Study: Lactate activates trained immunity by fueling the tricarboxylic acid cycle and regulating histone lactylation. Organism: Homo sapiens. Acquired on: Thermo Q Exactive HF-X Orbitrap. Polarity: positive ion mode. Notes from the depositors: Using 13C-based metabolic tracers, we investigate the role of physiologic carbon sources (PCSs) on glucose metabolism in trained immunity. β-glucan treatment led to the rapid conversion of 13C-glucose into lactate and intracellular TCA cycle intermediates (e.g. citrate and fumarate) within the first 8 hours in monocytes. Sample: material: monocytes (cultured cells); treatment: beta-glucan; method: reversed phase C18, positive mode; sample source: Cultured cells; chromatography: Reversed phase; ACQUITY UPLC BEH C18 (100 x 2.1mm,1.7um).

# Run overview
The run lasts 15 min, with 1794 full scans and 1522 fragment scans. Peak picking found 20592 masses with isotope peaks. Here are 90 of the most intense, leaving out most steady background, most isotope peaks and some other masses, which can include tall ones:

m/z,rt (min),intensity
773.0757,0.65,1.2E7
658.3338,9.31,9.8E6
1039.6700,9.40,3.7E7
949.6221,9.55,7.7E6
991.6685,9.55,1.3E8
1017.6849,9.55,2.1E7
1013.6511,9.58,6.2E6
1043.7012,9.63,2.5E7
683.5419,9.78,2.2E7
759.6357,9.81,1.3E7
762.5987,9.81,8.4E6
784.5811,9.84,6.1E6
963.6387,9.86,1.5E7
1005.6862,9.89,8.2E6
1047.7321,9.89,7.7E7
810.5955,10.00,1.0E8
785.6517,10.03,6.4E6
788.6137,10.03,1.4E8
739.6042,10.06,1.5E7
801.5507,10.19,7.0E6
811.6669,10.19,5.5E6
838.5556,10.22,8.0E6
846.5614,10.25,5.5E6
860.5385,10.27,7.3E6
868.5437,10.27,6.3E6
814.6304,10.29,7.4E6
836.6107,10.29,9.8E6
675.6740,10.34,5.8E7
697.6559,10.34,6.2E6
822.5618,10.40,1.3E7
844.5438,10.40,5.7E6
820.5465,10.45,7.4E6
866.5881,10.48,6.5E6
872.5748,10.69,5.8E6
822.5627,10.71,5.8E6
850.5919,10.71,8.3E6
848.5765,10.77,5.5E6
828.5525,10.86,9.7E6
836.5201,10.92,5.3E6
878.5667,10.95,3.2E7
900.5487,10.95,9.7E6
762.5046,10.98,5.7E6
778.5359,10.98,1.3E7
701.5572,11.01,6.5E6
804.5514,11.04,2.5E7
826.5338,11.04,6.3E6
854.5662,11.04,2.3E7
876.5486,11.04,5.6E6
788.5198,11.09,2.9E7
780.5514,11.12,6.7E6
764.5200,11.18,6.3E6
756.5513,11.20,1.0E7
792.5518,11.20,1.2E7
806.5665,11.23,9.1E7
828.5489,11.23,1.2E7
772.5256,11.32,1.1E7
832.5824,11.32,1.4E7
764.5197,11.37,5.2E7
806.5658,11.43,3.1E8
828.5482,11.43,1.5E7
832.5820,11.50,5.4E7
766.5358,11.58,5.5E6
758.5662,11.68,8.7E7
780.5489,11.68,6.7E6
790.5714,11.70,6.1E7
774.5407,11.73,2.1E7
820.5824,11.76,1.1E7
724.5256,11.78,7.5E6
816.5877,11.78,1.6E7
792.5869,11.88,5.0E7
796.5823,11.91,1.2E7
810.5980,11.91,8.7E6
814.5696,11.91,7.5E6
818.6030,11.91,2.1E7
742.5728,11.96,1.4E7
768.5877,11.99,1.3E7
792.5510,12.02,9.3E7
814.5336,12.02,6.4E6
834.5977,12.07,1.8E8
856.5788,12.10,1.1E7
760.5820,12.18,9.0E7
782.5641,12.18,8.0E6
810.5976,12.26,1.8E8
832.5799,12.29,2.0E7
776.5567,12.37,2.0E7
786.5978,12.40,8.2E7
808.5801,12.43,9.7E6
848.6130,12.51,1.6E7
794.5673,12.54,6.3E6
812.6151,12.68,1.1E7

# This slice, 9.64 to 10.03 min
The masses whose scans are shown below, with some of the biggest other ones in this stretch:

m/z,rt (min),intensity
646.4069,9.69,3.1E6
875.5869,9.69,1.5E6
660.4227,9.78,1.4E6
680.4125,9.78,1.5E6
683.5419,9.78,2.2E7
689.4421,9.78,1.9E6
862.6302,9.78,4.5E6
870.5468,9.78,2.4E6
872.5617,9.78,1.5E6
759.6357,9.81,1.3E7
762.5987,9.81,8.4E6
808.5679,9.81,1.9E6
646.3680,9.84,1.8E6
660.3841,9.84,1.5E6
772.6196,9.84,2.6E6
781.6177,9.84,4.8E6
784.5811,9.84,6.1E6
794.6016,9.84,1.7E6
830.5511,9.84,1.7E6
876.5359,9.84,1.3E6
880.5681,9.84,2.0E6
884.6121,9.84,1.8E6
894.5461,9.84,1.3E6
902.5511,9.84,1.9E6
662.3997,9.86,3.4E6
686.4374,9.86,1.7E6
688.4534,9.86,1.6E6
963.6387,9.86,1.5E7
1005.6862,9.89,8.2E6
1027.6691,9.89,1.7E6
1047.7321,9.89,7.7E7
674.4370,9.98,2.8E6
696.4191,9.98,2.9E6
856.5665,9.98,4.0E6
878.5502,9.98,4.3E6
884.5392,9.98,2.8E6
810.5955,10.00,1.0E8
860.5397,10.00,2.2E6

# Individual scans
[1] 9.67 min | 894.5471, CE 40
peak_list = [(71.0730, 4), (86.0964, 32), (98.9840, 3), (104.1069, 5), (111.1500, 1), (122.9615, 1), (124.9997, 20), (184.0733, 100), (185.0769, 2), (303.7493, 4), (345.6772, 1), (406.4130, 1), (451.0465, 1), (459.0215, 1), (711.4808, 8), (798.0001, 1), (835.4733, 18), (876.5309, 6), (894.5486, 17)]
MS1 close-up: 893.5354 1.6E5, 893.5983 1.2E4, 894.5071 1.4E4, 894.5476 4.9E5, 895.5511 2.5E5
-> Precursor loses C3H9N to 835.4733. Low-mass fragments fit 104.1069 C5H14NO+, 86.0964 C5H12N+. No formula scored well. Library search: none.

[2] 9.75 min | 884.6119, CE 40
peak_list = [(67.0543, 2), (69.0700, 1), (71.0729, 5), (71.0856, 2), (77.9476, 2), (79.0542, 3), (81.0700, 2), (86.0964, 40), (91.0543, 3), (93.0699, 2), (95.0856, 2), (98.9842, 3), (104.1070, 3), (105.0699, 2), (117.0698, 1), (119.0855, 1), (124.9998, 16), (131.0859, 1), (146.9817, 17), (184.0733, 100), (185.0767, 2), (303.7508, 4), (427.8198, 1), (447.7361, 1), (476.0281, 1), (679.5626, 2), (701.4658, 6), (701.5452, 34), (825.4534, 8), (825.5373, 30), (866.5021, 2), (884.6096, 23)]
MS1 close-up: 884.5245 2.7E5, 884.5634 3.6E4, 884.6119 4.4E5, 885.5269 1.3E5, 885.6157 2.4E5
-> Tentative composition C50H88NNaO8P+.
Assigned peaks: 884.6096 C50H88NNaO8P+ (precursor) | 825.5373 C47H79NaO8P+ loss of C3H9N | 146.9817 C2H5NaO4P+ | 86.0964 C5H12N+

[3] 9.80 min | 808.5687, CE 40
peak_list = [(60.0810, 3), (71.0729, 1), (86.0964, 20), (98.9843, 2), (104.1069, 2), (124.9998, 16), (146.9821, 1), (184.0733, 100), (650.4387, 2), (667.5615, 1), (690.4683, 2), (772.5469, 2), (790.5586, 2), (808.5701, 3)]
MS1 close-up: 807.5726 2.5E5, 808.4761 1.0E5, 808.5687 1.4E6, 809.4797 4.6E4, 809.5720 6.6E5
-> [M+H]+ of C42H82NO11P; a weak lead is CCCCCCCCCCCCCCCC(=O)OCC(COP(=O)([O-])OCC[N+](C)(C)C)OC(=O)CCCCCCCC1OOC(CCCCCCCC)O1 or something close to it. Class: Glycerophospholipids.
Assigned peaks: 808.5701 C42H83NO11P+ (precursor) | 86.0964 C5H12N+
Possible structures for C42H82NO11P [M+H]+ (probability): CCCCCCCCCCCCCCCC(=O)OCC(COP(=O)([O-])OCC[N+](C)(C)C)OC(=O)CCCCCCCC1OOC(CCCCCCCC)O1 (0.33) | other (0.67)

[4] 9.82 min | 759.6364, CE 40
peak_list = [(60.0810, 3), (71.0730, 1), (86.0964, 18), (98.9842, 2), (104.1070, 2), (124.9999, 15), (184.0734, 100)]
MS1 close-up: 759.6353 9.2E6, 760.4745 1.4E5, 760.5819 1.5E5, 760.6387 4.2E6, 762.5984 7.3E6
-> SM 38:1;O2, C43H87N2O6P, [M+H]+; sphingomyelin by its class-specific fragments. Only the total of carbons and double bonds is known.
Assigned peaks: 86.0964 C5H12N+

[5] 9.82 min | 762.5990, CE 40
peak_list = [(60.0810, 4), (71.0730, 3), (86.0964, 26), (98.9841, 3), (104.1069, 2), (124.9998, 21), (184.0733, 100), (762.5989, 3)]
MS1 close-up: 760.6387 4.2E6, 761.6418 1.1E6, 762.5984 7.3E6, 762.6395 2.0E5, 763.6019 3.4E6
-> [M+H]+ of PC 34:0, C42H84NO8P (rule-based lipid annotation). Sum composition; the individual chains are not resolved.
Assigned peaks: 762.5989 C42H85NO8P+ (precursor) | 86.0964 C5H12N+

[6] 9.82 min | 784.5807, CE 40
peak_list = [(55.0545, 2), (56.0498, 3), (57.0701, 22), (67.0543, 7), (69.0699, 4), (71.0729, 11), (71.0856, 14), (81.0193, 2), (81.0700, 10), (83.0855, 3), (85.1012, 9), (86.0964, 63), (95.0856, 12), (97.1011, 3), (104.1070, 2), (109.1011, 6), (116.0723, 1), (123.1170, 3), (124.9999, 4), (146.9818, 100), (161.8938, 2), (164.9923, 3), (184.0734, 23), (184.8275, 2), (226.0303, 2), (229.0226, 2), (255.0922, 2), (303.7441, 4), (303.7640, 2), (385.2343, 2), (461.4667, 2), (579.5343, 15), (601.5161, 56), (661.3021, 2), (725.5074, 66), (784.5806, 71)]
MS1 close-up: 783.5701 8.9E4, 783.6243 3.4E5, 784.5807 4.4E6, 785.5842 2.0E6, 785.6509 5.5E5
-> Comes out with scan 5, and together they fit one molecule, C42H84NO8P, as [M+H]+ there and [M+Na]+ here. Tentative: PC 34:0 (C42H84NO8P, [M+Na]+). Sum composition; the individual chains are not resolved. Class: phosphatidylcholine.
Assigned peaks: 784.5806 C42H84NNaO8P+ (precursor) | 725.5074 C39H75NaO8P+ loss of C3H9N | 146.9818 C2H5NaO4P+ | 95.0856 C7H11+ | 86.0964 C5H12N+ | 81.0700 C6H9+

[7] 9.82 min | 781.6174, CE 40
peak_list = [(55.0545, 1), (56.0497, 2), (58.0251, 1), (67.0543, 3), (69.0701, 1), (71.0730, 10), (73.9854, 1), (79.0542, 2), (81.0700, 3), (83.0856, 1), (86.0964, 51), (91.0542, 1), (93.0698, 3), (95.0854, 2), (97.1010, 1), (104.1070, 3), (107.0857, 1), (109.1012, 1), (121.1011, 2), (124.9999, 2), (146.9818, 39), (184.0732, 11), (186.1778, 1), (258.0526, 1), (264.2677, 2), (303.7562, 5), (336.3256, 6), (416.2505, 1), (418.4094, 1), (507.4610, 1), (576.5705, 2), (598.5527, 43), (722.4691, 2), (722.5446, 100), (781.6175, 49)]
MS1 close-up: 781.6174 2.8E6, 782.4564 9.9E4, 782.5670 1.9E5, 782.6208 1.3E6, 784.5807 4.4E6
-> Elutes with scan 4, and together they fit one molecule, C43H87N2O6P, as [M+H]+ there and [M+Na]+ here. The ion is then C43H87N2NaO6P+.
Assigned peaks: 781.6175 C43H87N2NaO6P+ (precursor) | 722.5446 C40H78NNaO6P+ loss of C3H9N | 336.3256 C22H42NO+ | 146.9818 C2H5NaO4P+ | 86.0964 C5H12N+

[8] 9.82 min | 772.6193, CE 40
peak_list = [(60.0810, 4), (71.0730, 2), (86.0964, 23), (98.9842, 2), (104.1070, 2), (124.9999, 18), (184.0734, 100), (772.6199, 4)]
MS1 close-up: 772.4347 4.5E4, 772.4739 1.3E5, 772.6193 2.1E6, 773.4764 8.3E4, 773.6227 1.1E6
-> ether phosphatidylcholine; PC O-36:2; C44H86NO7P; [M+H]+.
Assigned peaks: 772.6199 C44H87NO7P+ (precursor) | 86.0964 C5H12N+

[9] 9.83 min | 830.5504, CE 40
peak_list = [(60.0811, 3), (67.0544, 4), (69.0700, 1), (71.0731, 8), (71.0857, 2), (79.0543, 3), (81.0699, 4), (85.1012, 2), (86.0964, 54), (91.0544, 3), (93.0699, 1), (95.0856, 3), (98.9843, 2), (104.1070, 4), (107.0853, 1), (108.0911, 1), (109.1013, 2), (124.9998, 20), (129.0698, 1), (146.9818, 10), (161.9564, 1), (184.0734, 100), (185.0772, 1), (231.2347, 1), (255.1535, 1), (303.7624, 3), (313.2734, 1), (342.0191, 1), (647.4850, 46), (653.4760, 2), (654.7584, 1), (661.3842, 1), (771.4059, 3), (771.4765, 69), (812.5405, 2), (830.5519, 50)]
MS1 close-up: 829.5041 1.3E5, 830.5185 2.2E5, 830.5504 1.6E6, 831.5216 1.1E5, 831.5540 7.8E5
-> Elutes with scan 3, and the two masses fit one molecule, C42H82NO11P, as [M+H]+ there and [M+Na]+ here. So this ion is probably C42H82NNaO11P+.
Assigned peaks: 830.5519 C42H82NNaO11P+ (precursor) | 771.4765 C39H73NaO11P+ loss of C3H9N | 146.9818 C2H5NaO4P+ | 86.0964 C5H12N+

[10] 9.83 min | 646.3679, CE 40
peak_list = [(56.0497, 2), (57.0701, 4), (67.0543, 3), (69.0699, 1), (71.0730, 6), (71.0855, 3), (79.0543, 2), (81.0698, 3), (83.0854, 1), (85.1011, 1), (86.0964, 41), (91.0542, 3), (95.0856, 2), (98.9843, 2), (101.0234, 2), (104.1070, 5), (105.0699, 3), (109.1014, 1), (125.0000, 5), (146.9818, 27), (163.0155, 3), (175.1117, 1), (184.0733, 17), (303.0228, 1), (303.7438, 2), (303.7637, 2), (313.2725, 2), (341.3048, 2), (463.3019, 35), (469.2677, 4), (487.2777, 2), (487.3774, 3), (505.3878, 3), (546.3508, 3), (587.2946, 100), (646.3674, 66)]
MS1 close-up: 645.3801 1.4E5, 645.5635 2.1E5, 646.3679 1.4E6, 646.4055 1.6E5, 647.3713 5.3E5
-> A weak lead: PC 22:1;O2, C30H58NO10P, [M+Na]+. Another ion of the same compound would help confirm this.
Assigned peaks: 646.3674 C30H58NNaO10P+ (precursor) | 587.2946 C27H49NaO10P+ loss of C3H9N | 463.3019 C25H44NaO6+ | 146.9818 C2H5NaO4P+ | 104.1070 C5H14NO+ | 86.0964 C5H12N+ | 57.0701 C4H9+

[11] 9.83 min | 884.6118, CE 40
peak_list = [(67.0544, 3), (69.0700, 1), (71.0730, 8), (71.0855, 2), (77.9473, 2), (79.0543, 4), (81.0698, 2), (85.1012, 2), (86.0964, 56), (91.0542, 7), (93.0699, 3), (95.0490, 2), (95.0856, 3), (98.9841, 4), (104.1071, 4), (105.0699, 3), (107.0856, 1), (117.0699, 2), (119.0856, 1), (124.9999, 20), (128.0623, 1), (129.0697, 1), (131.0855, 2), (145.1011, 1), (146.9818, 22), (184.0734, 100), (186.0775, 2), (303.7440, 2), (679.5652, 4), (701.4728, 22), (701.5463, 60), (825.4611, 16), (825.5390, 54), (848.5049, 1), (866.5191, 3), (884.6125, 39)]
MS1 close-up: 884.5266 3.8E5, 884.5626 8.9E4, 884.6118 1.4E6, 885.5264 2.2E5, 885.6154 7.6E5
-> Ion formula C50H88NNaO8P+; adduct and structure open. Class: Glycerophospholipids.
Assigned peaks: 884.6125 C50H88NNaO8P+ (precursor) | 825.5390 C47H79NaO8P+ loss of C3H9N | 701.4728 C39H69NNaO6P+• | 146.9818 C2H5NaO4P+ | 104.1071 C5H14NO+ | 91.0542 C7H7+ | 86.0964 C5H12N+ | 79.0543 C6H7+

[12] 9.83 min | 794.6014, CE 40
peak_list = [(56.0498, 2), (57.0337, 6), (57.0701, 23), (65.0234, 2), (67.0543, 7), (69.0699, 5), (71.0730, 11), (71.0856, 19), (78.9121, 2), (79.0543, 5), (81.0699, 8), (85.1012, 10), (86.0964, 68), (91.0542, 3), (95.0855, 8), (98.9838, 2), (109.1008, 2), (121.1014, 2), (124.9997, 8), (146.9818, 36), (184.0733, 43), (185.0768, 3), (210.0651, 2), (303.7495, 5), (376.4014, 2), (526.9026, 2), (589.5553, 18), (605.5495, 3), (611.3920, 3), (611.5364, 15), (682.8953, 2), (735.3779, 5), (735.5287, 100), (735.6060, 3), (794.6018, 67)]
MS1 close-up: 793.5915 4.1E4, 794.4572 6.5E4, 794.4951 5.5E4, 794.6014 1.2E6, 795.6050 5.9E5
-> Comes out with scan 8, and together they fit one molecule, C44H86NO7P, as [M+H]+ there and [M+Na]+ here. [M+Na]+ of PC O-36:2, C44H86NO7P. Another ion of the same compound would help confirm this.
Assigned peaks: 794.6018 C44H86NNaO7P+ (precursor) | 735.5287 C41H77NaO7P+ loss of C3H9N | 146.9818 C2H5NaO4P+ | 95.0855 C7H11+ | 86.0964 C5H12N+ | 85.1012 C6H13+ | 81.0699 C6H9+ | 79.0543 C6H7+ | 71.0856 C5H11+ | 69.0699 C5H9+ | 67.0543 C5H7+ | 57.0701 C4H9+ | 57.0337 C3H5O+

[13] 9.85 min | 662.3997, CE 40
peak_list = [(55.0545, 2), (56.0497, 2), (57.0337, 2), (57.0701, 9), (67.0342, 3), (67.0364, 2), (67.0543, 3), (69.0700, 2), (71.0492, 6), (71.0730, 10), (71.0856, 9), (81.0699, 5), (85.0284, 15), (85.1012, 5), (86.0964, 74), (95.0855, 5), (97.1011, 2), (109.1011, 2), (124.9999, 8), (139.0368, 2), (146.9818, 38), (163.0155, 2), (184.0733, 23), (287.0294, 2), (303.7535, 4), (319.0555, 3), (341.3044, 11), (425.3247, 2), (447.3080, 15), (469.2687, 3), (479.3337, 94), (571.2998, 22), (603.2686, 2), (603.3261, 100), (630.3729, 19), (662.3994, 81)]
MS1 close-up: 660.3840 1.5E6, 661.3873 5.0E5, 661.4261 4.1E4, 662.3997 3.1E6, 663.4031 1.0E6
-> Precursor loses CH4O to 630.3729, C3H9N to 603.3261. Low-mass fragments fit 95.0855 C7H11+, 86.0964 C5H12N+, 85.0284 C4H5O2+, 81.0699 C6H9+, 71.0856 C5H11+, 71.0492 C4H7O+, 57.0701 C4H9+. Tentative formulas, best first: C31H62NNaO10P+ 0.22. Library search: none. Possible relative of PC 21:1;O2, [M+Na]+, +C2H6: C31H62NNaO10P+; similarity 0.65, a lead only.

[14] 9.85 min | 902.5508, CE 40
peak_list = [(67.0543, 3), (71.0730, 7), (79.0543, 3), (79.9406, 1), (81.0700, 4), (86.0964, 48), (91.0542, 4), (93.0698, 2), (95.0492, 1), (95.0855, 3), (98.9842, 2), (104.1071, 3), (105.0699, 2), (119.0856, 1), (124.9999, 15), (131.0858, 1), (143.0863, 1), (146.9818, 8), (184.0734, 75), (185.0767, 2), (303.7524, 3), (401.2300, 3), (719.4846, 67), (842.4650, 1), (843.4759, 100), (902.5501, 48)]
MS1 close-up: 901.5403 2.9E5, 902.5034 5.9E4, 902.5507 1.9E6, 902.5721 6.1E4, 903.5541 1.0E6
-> Tentative composition C48H82NNaO11P+. Class: Glycerophospholipids.
Assigned peaks: 902.5501 C48H82NNaO11P+ (precursor) | 843.4759 C45H73NaO11P+ loss of C3H9N | 146.9818 C2H5NaO4P+ | 91.0542 C7H7+ | 86.0964 C5H12N+ | 81.0700 C6H9+

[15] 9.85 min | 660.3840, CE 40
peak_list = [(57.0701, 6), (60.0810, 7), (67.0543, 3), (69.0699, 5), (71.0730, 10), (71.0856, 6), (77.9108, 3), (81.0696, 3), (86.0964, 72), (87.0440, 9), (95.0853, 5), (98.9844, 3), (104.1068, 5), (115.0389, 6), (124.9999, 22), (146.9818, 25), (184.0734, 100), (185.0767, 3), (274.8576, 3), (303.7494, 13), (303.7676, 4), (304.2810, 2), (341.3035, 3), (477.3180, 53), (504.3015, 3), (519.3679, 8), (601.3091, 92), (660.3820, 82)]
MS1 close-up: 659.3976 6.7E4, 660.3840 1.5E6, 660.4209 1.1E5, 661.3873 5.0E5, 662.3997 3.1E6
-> Tentative composition C31H60NNaO10P+.
Assigned peaks: 660.3820 C31H60NNaO10P+ (precursor) | 601.3091 C28H51NaO10P+ loss of C3H9N | 477.3180 C26H46NaO6+ | 146.9818 C2H5NaO4P+ | 115.0389 C5H7O3+ | 104.1068 C5H14NO+ | 95.0853 C7H11+ | 87.0440 C4H7O2+ | 86.0964 C5H12N+ | 71.0856 C5H11+ | 69.0699 C5H9+ | 60.0810 C3H10N+ | 57.0701 C4H9+

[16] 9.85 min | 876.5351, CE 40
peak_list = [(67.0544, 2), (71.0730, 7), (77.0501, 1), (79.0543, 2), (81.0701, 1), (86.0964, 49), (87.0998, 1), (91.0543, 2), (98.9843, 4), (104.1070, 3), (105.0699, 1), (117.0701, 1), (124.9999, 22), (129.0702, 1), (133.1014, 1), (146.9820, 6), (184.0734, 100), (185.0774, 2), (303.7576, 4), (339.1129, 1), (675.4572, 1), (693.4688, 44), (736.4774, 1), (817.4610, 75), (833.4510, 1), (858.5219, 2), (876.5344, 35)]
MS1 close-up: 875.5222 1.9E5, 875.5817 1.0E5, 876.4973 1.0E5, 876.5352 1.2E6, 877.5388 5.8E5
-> Precursor loses C3H9N to 817.4610. Low-mass fragments fit 86.0964 C5H12N+. No formula scored well. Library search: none.

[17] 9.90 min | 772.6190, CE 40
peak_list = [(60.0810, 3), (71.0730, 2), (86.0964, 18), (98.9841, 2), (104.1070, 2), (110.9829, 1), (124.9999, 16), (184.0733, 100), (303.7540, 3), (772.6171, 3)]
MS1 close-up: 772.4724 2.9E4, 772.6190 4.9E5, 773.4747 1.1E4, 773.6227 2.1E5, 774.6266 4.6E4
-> [M+H]+ of PC O-36:2, C44H86NO7P (rule-based lipid annotation). Only the total of carbons and double bonds is known.
Assigned peaks: 772.6171 C44H87NO7P+ (precursor) | 86.0964 C5H12N+

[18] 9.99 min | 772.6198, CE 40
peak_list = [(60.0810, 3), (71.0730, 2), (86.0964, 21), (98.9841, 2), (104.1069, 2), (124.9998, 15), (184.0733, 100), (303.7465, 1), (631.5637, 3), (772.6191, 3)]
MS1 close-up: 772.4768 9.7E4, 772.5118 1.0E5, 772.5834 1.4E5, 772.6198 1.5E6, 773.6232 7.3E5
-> ether phosphatidylcholine; PC O-36:2; C44H86NO7P; [M+H]+.
Assigned peaks: 772.6191 C44H87NO7P+ (precursor) | 86.0964 C5H12N+

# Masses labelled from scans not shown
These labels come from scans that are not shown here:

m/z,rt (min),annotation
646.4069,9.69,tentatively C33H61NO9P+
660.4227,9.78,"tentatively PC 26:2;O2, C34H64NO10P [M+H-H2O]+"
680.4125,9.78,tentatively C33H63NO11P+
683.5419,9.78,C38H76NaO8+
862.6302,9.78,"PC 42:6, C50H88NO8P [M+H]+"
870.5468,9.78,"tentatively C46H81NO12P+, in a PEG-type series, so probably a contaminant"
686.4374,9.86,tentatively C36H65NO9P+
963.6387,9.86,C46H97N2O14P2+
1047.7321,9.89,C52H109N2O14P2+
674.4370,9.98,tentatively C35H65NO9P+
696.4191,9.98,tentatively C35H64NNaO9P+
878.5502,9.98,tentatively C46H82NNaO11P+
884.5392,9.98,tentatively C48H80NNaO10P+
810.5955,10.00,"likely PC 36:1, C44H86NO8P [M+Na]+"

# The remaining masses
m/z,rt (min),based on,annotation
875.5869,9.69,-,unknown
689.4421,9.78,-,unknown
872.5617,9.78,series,"likely a PEG-type polymer or detergent, in a series 44.026 Da apart in neutral mass"
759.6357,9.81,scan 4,"SM 38:1;O2, C43H87N2O6P [M+H]+"
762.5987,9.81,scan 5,"PC 34:0, C42H84NO8P [M+H]+"
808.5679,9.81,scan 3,"tentatively CCCCCCCCCCCCCCCC(=O)OCC(COP(=O)([O-])OCC[N+](C)(C)C)OC(=O)CCCCCCCC1OOC(CCCCCCCC)O1 or an isomer, C42H82NO11P [M+H]+"
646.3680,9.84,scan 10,"tentatively PC 22:1;O2, C30H58NO10P [M+Na]+"
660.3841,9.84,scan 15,tentatively C31H60NNaO10P+
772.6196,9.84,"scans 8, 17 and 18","PC O-36:2, C44H86NO7P [M+H]+"
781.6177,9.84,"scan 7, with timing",probably [M+Na]+ of the molecule that gives 759.6357 (SM 38:1;O2)
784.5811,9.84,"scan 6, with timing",probably [M+Na]+ of the molecule that gives 762.5987 (PC 34:0)
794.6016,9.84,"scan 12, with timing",probably [M+Na]+ of the molecule that gives 772.6196 (PC O-36:2)
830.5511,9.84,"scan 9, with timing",probably [M+Na]+ of the molecule that gives 808.5679 (C42H82NO11P)
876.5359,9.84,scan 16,unknown
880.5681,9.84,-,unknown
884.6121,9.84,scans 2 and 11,tentatively C50H88NNaO8P+
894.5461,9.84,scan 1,unknown
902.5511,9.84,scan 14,tentatively C48H82NNaO11P+
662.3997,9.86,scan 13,unknown
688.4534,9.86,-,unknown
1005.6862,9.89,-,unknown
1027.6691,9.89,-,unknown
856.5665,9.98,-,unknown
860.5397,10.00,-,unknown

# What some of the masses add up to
- At 9.81 min, 2 masses probably come from one molecule, SM 38:1;O2 (C43H87N2O6P): 759.6357 [M+H]+ and 781.6177 [M+Na]+.
- At 9.81 min, 2 masses probably come from one molecule, PC 34:0 (C42H84NO8P): 762.5987 [M+H]+ and 784.5811 [M+Na]+.
- At 9.81 min, 2 masses probably come from one molecule, tentatively CCCCCCCCCCCCCCCC(=O)OCC(COP(=O)([O-])OCC[N+](C)(C)C)OC(=O)CCCCCCCC1OOC(CCCCCCCC)O1 or an isomer (C42H82NO11P): 808.5679 [M+H]+ and 830.5511 [M+Na]+.
- At 9.84 min, 2 masses probably come from one molecule, PC O-36:2 (C44H86NO7P): 772.6196 [M+H]+ and 794.6016 [M+Na]+.